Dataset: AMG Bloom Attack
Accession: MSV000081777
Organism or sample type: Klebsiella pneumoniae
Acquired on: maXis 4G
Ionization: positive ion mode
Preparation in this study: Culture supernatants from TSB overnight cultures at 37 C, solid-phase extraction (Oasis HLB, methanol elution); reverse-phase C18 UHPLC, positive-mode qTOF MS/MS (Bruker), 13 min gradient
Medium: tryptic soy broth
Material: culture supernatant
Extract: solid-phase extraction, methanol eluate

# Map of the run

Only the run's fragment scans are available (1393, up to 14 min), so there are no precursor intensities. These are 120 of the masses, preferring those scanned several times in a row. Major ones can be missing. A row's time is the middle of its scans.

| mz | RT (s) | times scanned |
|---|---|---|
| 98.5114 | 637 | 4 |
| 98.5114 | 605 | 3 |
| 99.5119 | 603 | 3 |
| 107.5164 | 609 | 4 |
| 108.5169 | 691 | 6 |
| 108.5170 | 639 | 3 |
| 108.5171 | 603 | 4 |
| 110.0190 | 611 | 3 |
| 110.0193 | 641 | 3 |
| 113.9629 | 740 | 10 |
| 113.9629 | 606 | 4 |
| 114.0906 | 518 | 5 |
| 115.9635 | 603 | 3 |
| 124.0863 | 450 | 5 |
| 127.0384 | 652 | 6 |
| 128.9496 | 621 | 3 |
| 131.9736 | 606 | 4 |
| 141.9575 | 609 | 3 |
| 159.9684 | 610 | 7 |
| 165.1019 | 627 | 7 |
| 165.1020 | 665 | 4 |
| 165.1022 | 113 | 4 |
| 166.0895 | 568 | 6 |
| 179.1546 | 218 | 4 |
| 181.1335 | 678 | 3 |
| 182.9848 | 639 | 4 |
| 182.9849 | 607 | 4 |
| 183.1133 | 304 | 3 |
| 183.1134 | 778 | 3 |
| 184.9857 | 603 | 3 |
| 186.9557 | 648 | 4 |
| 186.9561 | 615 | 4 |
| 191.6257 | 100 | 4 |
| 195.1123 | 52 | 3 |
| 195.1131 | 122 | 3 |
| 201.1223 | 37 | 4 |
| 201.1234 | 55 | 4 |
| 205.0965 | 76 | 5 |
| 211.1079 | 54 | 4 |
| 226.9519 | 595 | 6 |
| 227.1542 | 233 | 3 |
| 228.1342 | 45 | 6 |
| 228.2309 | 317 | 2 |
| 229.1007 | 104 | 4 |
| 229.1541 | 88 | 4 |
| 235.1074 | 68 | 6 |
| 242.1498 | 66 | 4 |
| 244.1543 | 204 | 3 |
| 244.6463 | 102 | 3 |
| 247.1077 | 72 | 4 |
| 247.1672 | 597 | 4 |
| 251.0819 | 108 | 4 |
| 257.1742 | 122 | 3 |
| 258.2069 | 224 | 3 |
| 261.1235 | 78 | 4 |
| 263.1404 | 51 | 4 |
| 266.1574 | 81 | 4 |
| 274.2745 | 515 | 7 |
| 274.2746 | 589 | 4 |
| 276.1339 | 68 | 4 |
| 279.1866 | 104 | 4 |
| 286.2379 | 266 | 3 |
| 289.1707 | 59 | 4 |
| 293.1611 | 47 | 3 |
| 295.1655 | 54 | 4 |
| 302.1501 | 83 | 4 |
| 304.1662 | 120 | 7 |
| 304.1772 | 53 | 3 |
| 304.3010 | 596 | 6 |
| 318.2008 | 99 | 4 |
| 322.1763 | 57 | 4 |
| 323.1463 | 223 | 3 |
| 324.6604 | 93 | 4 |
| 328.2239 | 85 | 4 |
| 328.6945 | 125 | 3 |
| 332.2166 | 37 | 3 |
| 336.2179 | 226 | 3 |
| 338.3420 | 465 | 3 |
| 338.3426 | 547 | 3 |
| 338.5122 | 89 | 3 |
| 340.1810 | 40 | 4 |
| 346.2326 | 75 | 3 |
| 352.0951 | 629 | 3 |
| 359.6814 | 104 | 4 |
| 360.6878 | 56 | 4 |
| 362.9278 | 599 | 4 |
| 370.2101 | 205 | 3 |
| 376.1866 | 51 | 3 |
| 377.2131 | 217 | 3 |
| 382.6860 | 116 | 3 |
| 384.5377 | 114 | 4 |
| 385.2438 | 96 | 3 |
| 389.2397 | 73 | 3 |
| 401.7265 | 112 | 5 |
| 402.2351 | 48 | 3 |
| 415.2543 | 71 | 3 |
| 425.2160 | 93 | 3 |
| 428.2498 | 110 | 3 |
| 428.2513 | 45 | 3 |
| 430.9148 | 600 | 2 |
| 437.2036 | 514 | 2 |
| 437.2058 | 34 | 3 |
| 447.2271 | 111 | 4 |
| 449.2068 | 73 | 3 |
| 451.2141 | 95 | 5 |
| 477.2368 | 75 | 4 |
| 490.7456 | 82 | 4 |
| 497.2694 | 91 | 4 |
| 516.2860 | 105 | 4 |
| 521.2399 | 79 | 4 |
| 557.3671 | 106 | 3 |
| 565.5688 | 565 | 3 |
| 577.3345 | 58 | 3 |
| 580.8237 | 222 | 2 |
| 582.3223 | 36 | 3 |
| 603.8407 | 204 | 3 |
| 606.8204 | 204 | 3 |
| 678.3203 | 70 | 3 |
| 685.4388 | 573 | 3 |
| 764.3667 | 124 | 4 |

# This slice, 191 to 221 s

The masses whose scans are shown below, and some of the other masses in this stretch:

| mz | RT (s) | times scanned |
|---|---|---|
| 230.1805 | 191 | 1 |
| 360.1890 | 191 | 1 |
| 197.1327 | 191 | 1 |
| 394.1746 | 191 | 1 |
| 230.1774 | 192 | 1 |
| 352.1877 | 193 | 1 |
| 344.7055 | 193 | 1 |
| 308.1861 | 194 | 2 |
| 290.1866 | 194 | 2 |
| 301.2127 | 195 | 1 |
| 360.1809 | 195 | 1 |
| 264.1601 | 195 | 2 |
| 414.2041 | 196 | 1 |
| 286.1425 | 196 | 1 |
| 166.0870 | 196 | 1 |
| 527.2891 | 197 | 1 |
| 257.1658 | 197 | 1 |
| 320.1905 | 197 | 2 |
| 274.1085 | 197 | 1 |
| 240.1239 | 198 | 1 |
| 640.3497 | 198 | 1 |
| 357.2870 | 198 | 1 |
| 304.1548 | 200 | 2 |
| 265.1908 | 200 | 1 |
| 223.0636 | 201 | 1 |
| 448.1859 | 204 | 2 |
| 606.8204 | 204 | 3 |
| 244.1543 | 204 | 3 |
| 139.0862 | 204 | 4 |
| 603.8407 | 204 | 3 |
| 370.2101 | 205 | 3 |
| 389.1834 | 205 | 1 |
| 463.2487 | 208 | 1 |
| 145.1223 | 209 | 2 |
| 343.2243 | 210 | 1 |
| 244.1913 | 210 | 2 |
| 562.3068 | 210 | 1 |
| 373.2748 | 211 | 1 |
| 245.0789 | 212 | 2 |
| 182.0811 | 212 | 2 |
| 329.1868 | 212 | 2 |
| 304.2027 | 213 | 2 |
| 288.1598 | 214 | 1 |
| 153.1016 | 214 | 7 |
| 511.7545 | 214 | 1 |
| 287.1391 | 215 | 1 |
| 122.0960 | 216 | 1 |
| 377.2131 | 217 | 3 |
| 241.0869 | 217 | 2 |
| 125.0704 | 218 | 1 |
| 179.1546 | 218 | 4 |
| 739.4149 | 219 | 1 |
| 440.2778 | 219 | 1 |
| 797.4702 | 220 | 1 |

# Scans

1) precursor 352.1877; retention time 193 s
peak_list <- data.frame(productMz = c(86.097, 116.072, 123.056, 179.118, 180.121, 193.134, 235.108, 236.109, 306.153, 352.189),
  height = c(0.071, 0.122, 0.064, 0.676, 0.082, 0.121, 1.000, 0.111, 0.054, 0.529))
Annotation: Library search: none. Candidate ion formulas, none certain: C17H26N3O5+ 0.12. By mass alone: 116.072 C5H10NO2+, 86.097 C5H12N+.

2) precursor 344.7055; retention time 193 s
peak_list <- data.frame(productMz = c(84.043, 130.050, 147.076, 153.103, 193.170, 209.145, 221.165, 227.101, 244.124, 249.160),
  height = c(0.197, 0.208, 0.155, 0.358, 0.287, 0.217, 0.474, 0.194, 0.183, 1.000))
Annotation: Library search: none. No formula scored well.

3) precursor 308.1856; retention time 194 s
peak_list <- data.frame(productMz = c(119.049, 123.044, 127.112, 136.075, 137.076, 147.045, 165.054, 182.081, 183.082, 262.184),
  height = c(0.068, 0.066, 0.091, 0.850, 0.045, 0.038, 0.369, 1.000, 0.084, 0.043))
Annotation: Neutral formula C17H25NO4 ([M+H]+); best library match Tyr-C8:0, SMILES CCCCCCCC(=O)NC(Cc1ccc(O)cc1)C(=O)O. Class: Carboxylic acids and derivatives.
Annotated peaks: 182.081 C9H12NO3+ from *NC(Cc1ccc(O)cc1)C(=O)O | 165.054 C9H9O3+ from *C(Cc1ccc(O)cc1)C(=O)O | 147.045 C9H7O2+ | 136.075 C8H10NO+ tyrosine immonium | 127.112 C8H15O+ from *C(=O)CCCCCCC | 123.044 C7H7O2+ | 119.049 C8H7O+

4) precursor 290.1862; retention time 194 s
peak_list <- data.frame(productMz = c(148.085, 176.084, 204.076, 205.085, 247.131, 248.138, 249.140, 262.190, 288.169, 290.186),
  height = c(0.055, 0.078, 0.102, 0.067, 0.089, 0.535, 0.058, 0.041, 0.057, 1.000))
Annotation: Likely formula C16H23N3O2 ([M+H]+, ion C16H24N3O2+). (p = 0.84).
Annotated peaks: 290.186 C16H24N3O2+ precursor | 262.190 C15H24N3O+ (loss of CO) | 248.138 C13H18N3O2+ (loss of C3H6) | 204.076 C10H10N3O2+ (loss of C6H14) | 148.085 C8H10N3+

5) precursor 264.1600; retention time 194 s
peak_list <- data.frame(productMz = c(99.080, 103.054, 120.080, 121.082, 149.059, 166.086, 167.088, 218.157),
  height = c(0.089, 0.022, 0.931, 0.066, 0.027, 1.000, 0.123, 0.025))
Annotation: Neutral formula C15H21NO3 ([M+H]+); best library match Phe-C6:0, SMILES CCCCCC(=O)NC(Cc1ccccc1)C(=O)O.
Annotated peaks: 166.086 C9H12NO2+ from *NC(Cc1ccccc1)C(=O)O | 149.059 C9H9O2+ from *C(Cc1ccccc1)C(=O)O | 120.080 C8H10N+ phenylalanine immonium | 103.054 C8H7+ | 99.080 C6H11O+ from *C(=O)CCCCC

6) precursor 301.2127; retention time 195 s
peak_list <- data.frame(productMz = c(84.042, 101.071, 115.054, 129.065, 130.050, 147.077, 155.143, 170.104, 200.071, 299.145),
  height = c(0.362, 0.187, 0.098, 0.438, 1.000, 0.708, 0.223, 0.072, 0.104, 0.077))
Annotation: Tentatively Gln-C10:0, CCCCCCCCCC(=O)NC(CCC(N)=O)C(=O)O or a related isomer (C15H28N2O4, [M+H]+). (p = 0.58). Class: Carboxylic acids and derivatives.
Annotated peaks: 155.143 C10H19O+ | 147.077 C5H11N2O3+ | 130.050 C5H8NO3+ | 129.065 C5H9N2O2+ | 115.054 C9H7+ | 101.071 C4H9N2O+
Ranked candidates for C15H28N2O4 [M+H]+: Gln-C10:0, CCCCCCCCCC(=O)NC(CCC(N)=O)C(=O)O: 22% | something else: 78%

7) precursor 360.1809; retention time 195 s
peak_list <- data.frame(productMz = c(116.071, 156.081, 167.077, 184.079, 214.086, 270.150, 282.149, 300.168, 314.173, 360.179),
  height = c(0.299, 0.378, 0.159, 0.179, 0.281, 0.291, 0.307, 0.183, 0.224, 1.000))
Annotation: Tentative composition C20H26NO5+. (p = 0.72).
Annotated peaks: 314.173 C19H24NO3+ (loss of CH2O2) | 282.149 C18H20NO2+ (loss of C2H6O3) | 270.150 C17H20NO2+ (loss of C3H6O3) | 214.086 C13H12NO2+ | 156.081 C11H10N+ | 116.071 C5H10NO2+
Ranked candidates for C20H25NO5 [M+H]+: C=CCOC(=O)C1=C(c2cccc(COC)c2)CC2C(C(C)O)C(O)N12: 4% | CCC(C)C=C(C)C=Cc1cc2c(cn1)C(=O)C(C)(O)C2(O)C(=O)OC: 4% | CCOC(=O)Oc1c2ccc(C(=O)NO)ccc-2c(CCC(C)C)c1C: 3% | something else: 89%

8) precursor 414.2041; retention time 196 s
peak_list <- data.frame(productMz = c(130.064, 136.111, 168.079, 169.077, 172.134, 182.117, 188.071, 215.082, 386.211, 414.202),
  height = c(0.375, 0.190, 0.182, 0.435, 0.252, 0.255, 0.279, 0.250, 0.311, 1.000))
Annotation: Likely formula C22H27N3O5 ([M+H]+, ion C22H28N3O5+). (p = 0.76).
Annotated peaks: 414.202 C22H28N3O5+ precursor | 215.082 C12H11N2O2+ | 188.071 C11H10NO2+ | 182.117 C10H16NO2+ | 172.134 C9H18NO2+ | 169.077 C11H9N2+ | 168.079 C12H10N+ | 136.111 C9H14N+ | 130.064 C9H8N+

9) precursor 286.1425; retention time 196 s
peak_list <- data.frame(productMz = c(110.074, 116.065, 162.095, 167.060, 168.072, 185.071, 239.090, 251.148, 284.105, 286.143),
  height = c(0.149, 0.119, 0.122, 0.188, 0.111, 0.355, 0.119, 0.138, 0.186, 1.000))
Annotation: Appears at about the same time as scan 5, and together they fit one molecule, C15H21NO3, as [M+H]+ there and [M+Na]+ here. That would make the ion C15H21NNaO3+.

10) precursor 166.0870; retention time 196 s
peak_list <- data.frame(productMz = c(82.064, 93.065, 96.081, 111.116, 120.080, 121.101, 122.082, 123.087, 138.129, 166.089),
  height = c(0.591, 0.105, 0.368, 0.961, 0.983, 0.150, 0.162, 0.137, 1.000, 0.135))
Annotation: The ion is C9H12NO2+. May be an in-source fragment.

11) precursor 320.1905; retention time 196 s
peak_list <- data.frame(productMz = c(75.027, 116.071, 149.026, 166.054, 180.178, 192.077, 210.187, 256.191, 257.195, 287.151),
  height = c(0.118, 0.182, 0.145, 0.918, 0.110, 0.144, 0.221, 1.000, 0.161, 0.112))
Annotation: Likely formula C15H29NO4S ([M+H]+, ion C15H30NO4S+). (p = 0.99). Class: Carboxylic acids and derivatives.
Annotated peaks: 256.191 C14H26NO3+ (loss of CH4OS) | 210.187 C13H24NO+ | 166.054 C5H12NO3S+ | 149.026 C5H9O3S+ | 116.071 C5H10NO2+ | 75.027 C3H7S+
Ranked candidates for C15H29NO4S [M+H]+: 2-(decanoylamino)-4-methylsulfinylbutanoic acid, CCCCCCCCCC(=O)NC(CCS(C)=O)C(=O)O (in silico): 16% | something else: 84%

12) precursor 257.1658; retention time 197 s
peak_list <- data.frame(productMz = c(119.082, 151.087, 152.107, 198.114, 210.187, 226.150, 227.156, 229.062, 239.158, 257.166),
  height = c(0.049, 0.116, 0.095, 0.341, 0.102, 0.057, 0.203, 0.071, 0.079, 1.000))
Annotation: Tentative composition C16H21N2O+. (p = 0.57).
Annotated peaks: 257.166 C16H21N2O+ precursor | 227.156 C15H19N2+ (loss of CH2O) | 152.107 C9H14NO+ | 151.087 C8H11N2O+

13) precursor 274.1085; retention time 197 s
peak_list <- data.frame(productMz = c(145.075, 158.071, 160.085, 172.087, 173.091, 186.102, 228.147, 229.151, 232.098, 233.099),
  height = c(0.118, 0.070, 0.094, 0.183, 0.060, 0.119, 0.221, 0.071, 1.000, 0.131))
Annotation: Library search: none. No formula scored well. Losses from the precursor: C2H2O to 232.098.

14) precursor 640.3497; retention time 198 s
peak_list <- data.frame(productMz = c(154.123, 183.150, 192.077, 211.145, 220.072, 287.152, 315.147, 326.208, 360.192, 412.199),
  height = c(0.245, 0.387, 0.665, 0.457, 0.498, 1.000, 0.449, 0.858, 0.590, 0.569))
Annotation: Likely formula C32H45N7O7 ([M+H]+, ion C32H46N7O7+). (p = 0.80). Class: Carboxylic acids and derivatives.
Annotated peaks: 412.199 C21H26N5O4+ | 220.072 C10H10N3O3+ | 192.077 C9H10N3O2+ | 183.150 C10H19N2O+ | 154.123 C9H16NO+

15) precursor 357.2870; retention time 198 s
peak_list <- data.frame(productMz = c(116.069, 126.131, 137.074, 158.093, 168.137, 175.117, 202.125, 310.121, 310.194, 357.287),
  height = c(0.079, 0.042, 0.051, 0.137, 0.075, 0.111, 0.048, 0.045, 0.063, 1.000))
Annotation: [M+H]+ of C18H36N4O3; probably Arg-C12:0, CCCCCCCCCCCC(=O)NC(CCCNC(=N)N)C(=O)O or a near isomer. A better scan would help confirm this. (p = 0.70).
Annotated peaks: 357.287 C18H37N4O3+ precursor | 175.117 C6H15N4O2+ | 168.137 C10H18NO+ | 158.093 C6H12N3O2+
Ranked candidates for C18H36N4O3 [M+H]+: Arg-C12:0, CCCCCCCCCCCC(=O)NC(CCCNC(=N)N)C(=O)O: 35% | something else: 65%

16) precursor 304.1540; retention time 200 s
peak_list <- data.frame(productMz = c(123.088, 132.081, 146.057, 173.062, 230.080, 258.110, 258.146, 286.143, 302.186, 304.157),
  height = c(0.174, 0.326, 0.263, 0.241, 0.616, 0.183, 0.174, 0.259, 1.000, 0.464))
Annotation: Tentative composition C17H22NO4+.

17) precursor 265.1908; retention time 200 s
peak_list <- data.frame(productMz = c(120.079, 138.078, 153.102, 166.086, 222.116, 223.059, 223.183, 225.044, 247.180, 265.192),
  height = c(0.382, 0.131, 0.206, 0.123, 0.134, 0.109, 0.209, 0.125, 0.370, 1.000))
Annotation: Tentative composition C15H25N2O2+.

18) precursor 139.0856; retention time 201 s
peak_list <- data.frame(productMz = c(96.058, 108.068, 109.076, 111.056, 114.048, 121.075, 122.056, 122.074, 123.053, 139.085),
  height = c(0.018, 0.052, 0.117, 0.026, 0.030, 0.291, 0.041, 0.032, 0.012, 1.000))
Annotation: The ion is C7H11N2O+. (p = 1.00).
Annotated peaks: 139.085 C7H11N2O+ precursor | 121.075 C7H9N2+ (loss of H2O) | 111.056 C5H7N2O+ (loss of C2H4) | 109.076 C6H9N2+ (loss of CH2O)

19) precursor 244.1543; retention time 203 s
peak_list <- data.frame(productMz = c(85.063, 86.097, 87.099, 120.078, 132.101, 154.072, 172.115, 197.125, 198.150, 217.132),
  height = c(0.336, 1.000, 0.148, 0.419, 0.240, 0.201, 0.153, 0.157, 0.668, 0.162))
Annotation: The ion is C12H22NO4+. (p = 0.93). Class: Carboxylic acids and derivatives.
Annotated peaks: 198.150 C11H20NO2+ (loss of CH2O2) | 132.101 C6H14NO2+ | 86.097 C5H12N+

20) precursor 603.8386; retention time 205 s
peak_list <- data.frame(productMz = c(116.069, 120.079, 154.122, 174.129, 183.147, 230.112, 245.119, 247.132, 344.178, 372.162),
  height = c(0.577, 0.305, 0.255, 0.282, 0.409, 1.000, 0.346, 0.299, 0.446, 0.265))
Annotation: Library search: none. No formula scored well. By mass alone: 116.069 C5H10NO2+.

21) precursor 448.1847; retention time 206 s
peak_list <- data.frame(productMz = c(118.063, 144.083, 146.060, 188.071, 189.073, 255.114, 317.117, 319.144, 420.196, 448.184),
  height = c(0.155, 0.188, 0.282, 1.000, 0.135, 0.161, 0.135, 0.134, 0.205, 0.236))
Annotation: Tentative composition C25H26N3O5+. A better scan would help confirm this. (p = 0.81).
Annotated peaks: 448.184 C25H26N3O5+ precursor | 319.144 C20H19N2O2+ | 317.117 C21H17O3+ | 188.071 C11H10NO2+ | 146.060 C9H8NO+

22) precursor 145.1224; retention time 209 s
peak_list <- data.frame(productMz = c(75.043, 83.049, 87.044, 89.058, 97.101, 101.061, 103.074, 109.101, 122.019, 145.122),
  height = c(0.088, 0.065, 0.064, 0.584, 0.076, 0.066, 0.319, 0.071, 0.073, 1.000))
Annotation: Likely formula C8H16O2 ([M+H]+, ion C8H17O2+). (p = 0.94). Class: Fatty Acyls.
Annotated peaks: 145.122 C8H17O2+ precursor | 109.101 C8H13+ (loss of 2 H2O) | 103.074 C5H11O2+ (loss of C3H6) | 97.101 C7H13+ (loss of CH4O2) | 87.044 C4H7O2+ (loss of C4H10) | 83.049 C5H7O+ | 75.043 C3H7O2+ (loss of C5H10)
Ranked candidates for C8H16O2 [M+H]+: octanoate, CCCCCCCC(=O)O: 23% | 6-Methylheptanoic acid, CC(C)CCCCC(=O)O: 5% | Methyl heptanoate, CCCCCCC(=O)OC: 4% | something else: 68%

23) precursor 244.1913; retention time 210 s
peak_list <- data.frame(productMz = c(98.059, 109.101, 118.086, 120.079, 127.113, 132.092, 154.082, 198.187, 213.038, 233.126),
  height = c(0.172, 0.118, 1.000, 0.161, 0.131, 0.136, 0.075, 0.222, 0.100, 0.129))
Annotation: Likely formula C13H25NO3 ([M+H]+, ion C13H26NO3+). (p = 0.86). Class: Carboxylic acids and derivatives.
Annotated peaks: 127.113 C8H15O+ | 120.079 C8H10N+ | 118.086 C5H12NO2+ | 109.101 C8H13+ | 98.059 C5H8NO+
Ranked candidates for C13H25NO3 [M+H]+: Val-C8:0, CCCCCCCC(=O)NC(C(=O)O)C(C)C: 22% | 2-(octanoylamino)pentanoic acid, CCCCCCCC(=O)NC(CCC)C(=O)O: 15% | something else: 63%

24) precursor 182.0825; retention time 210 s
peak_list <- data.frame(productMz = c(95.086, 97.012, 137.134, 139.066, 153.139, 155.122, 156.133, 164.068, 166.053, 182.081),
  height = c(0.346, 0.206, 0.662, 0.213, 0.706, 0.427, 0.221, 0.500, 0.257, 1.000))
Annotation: Tentative composition C9H12NO3+. A better scan would help confirm this. Much of the strong signal is not assigned to this ion.

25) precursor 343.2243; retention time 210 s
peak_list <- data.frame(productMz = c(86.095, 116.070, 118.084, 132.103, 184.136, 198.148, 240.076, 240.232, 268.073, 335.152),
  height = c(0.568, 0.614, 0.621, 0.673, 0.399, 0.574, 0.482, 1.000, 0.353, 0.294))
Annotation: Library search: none. No formula scored well. By mass alone: 132.103 C6H14NO2+, 116.070 C5H10NO2+, 86.095 C5H12N+.

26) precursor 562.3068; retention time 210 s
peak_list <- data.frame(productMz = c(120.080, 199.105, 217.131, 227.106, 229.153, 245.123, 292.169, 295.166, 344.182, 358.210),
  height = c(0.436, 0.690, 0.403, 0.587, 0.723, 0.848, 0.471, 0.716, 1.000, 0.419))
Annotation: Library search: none. No formula scored well.

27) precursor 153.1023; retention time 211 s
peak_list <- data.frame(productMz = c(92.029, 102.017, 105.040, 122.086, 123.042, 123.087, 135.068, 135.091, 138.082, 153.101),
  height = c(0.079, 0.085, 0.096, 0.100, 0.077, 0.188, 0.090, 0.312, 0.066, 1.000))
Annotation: Tentative composition C8H13N2O+.

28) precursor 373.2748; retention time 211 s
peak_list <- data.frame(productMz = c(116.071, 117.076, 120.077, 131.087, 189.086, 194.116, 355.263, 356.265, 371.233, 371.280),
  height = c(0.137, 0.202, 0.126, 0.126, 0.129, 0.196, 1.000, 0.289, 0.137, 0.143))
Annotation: Tentative composition C24H37O3+. Much of the strong signal is not assigned to this ion.

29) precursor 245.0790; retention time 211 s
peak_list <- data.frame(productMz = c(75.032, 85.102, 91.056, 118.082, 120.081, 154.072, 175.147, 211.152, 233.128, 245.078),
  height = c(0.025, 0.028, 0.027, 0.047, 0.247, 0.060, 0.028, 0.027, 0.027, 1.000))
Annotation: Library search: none. No formula scored well. By mass alone: 85.102 C6H13+.

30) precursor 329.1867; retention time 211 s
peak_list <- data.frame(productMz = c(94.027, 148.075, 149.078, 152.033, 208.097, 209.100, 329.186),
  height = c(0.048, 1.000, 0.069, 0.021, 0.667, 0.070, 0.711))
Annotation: Tentative composition C19H25N2O3+. (p = 0.67).
Annotated peaks: 329.186 C19H25N2O3+ precursor | 208.097 C11H14NO3+ | 148.075 C9H10NO+

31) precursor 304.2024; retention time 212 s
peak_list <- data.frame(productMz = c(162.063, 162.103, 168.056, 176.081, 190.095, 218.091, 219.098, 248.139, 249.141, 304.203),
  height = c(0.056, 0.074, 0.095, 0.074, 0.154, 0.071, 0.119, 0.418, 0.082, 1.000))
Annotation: Likely formula C17H25N3O2 ([M+H]+, ion C17H26N3O2+). A better scan would help confirm this. (p = 0.73).
Annotated peaks: 304.203 C17H26N3O2+ precursor | 248.139 C13H18N3O2+ (loss of C4H8) | 218.091 C11H12N3O2+ (loss of C6H14) | 190.095 C10H12N3O+ | 176.081 C9H10N3O+

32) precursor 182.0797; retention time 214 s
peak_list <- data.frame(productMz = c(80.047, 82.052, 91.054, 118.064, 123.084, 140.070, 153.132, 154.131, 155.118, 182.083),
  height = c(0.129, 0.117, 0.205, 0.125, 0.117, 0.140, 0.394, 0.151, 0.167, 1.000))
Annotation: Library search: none. No formula scored well. Losses from the precursor: C2H2O to 140.070, CH2O2 + H2O to 118.064.

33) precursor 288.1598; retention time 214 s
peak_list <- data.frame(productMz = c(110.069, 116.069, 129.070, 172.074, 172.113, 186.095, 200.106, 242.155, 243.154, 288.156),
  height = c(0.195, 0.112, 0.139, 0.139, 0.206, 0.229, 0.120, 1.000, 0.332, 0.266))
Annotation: Likely formula C17H21NO3 ([M+H]+, ion C17H22NO3+). (p = 0.83).
Annotated peaks: 288.156 C17H22NO3+ precursor | 242.155 C16H20NO+ (loss of CH2O2) | 200.106 C13H14NO+ (loss of C4H8O2) | 172.113 C12H14N+ | 172.074 C11H10NO+ | 129.070 C10H9+ | 116.069 C5H10NO2+

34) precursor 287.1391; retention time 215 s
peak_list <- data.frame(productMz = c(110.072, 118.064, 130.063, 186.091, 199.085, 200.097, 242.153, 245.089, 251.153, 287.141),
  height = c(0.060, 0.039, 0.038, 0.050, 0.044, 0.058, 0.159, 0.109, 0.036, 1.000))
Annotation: Tentative composition C16H19N2O3+.

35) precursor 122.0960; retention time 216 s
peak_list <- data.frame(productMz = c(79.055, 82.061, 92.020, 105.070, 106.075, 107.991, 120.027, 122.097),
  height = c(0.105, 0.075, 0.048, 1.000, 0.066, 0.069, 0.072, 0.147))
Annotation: The ion is C8H12N+. (p = 1.00). Class: Benzene and substituted derivatives.
Annotated peaks: 122.097 C8H12N+ precursor | 105.070 C8H9+ (loss of NH3) | 79.055 C6H7+ (loss of C2H5N)

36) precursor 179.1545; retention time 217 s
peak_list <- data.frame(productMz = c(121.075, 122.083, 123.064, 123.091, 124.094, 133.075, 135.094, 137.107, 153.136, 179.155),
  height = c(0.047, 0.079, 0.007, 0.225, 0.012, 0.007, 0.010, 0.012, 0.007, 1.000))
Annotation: Likely formula C11H18N2 ([M+H]+, ion C11H19N2+). (p = 0.98). Class: Diazines.
Annotated peaks: 179.155 C11H19N2+ precursor | 137.107 C8H13N2+ (loss of C3H6) | 123.091 C7H11N2+ (loss of C4H8) | 121.075 C7H9N2+ (loss of C4H10)
Ranked candidates for C11H18N2 [M+H]+: Cc1cnc(C)c(CCC(C)C)n1: 48% | 3,5-dimethyl-2-(3-methylbutyl)pyrazine, Cc1cnc(CCC(C)C)c(C)n1: 12% | 5-Isopentyl-2,3-dimethylpyrazine, Cc1ncc(CCC(C)C)nc1C: 4% | something else: 36%

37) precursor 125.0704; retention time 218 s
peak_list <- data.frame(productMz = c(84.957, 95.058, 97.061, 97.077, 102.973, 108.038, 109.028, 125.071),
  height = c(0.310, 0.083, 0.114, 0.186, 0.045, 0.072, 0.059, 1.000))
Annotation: Tentative composition C6H9N2O+. The call may need more than this one scan.

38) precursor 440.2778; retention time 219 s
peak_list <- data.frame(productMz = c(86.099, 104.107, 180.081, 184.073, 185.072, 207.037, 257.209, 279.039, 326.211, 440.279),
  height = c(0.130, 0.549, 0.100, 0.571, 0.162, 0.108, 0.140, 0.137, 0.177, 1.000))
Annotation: [M+H]+ of LPC 12:0, C20H42NO7P (rule-based lipid annotation).
Annotated peaks: 440.279 C20H43NO7P+ precursor | 326.211 C14H33NO5P+ | 257.209 C15H29O3+ | 180.081 C13H10N+ | 104.107 C5H14NO+

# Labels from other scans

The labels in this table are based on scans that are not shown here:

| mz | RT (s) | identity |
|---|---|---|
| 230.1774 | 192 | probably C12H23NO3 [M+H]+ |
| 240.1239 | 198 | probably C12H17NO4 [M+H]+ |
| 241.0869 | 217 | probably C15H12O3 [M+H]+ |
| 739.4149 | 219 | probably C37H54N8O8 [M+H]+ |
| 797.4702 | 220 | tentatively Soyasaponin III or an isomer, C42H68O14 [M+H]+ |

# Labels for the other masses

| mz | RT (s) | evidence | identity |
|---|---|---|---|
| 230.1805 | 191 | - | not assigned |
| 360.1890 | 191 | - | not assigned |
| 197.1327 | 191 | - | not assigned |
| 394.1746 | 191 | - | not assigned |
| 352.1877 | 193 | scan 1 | not assigned |
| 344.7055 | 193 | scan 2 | not assigned |
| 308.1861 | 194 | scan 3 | putatively Tyr-C8:0, C17H25NO4 [M+H]+ |
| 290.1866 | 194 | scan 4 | probably C16H23N3O2 [M+H]+ |
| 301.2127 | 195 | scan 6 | tentatively Gln-C10:0 or an isomer, C15H28N2O4 [M+H]+ |
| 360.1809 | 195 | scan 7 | tentatively C20H26NO5+ |
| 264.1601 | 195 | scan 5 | putatively Phe-C6:0, C15H21NO3 [M+H]+ |
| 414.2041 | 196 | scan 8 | probably C22H27N3O5 [M+H]+ |
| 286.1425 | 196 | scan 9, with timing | probably [M+Na]+ of the molecule that gives 264.1601 (putatively Phe-C6:0) |
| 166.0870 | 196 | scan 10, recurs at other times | probably C9H12NO2+ (perhaps background, or a peak's tail) |
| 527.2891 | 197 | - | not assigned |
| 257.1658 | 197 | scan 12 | tentatively C16H21N2O+ |
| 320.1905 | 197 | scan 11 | probably C15H29NO4S [M+H]+ |
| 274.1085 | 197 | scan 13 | not assigned |
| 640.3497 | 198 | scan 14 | probably C32H45N7O7 [M+H]+ |
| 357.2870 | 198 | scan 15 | likely Arg-C12:0 or an isomer, C18H36N4O3 [M+H]+ |
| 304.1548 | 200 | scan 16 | tentatively C17H22NO4+ |
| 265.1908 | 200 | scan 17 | tentatively C15H25N2O2+ |
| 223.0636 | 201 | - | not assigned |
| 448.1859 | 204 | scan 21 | tentatively C25H26N3O5+ |
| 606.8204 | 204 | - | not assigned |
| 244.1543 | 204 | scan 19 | C12H22NO4+ |
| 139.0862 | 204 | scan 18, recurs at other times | C7H11N2O+ (perhaps background, or a peak's tail) |
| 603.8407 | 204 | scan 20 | not assigned |
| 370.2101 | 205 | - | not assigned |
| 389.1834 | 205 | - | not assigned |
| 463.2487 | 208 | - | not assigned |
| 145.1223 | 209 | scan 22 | probably C8H16O2 [M+H]+ |
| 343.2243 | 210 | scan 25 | not assigned |
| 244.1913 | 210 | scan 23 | probably C13H25NO3 [M+H]+ |
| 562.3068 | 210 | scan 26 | not assigned |
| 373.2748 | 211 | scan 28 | tentatively C24H37O3+ (the spectrum may be mixed) |
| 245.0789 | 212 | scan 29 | not assigned |
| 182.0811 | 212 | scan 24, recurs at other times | tentatively C9H12NO3+ (the spectrum may be mixed) (perhaps background, or a peak's tail) |
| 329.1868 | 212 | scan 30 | tentatively C19H25N2O3+ |
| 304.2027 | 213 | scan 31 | probably C17H25N3O2 [M+H]+ |
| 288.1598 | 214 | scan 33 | probably C17H21NO3 [M+H]+ |
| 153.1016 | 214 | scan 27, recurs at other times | tentatively C8H13N2O+ (perhaps background, or a peak's tail) |
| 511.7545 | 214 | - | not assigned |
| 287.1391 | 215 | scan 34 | tentatively C16H19N2O3+ |
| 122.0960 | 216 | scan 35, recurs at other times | C8H12N+ (perhaps background, or a peak's tail) |
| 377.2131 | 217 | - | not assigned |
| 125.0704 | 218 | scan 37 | tentatively C6H9N2O+ |
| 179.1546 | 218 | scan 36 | probably C11H18N2 [M+H]+ |
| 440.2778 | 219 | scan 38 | LPC 12:0, C20H42NO7P [M+H]+ |

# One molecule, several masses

- At 195 s, 2 masses probably come from one molecule, putatively Phe-C6:0 (C15H21NO3): 264.1601 [M+H]+ and 286.1425 [M+Na]+.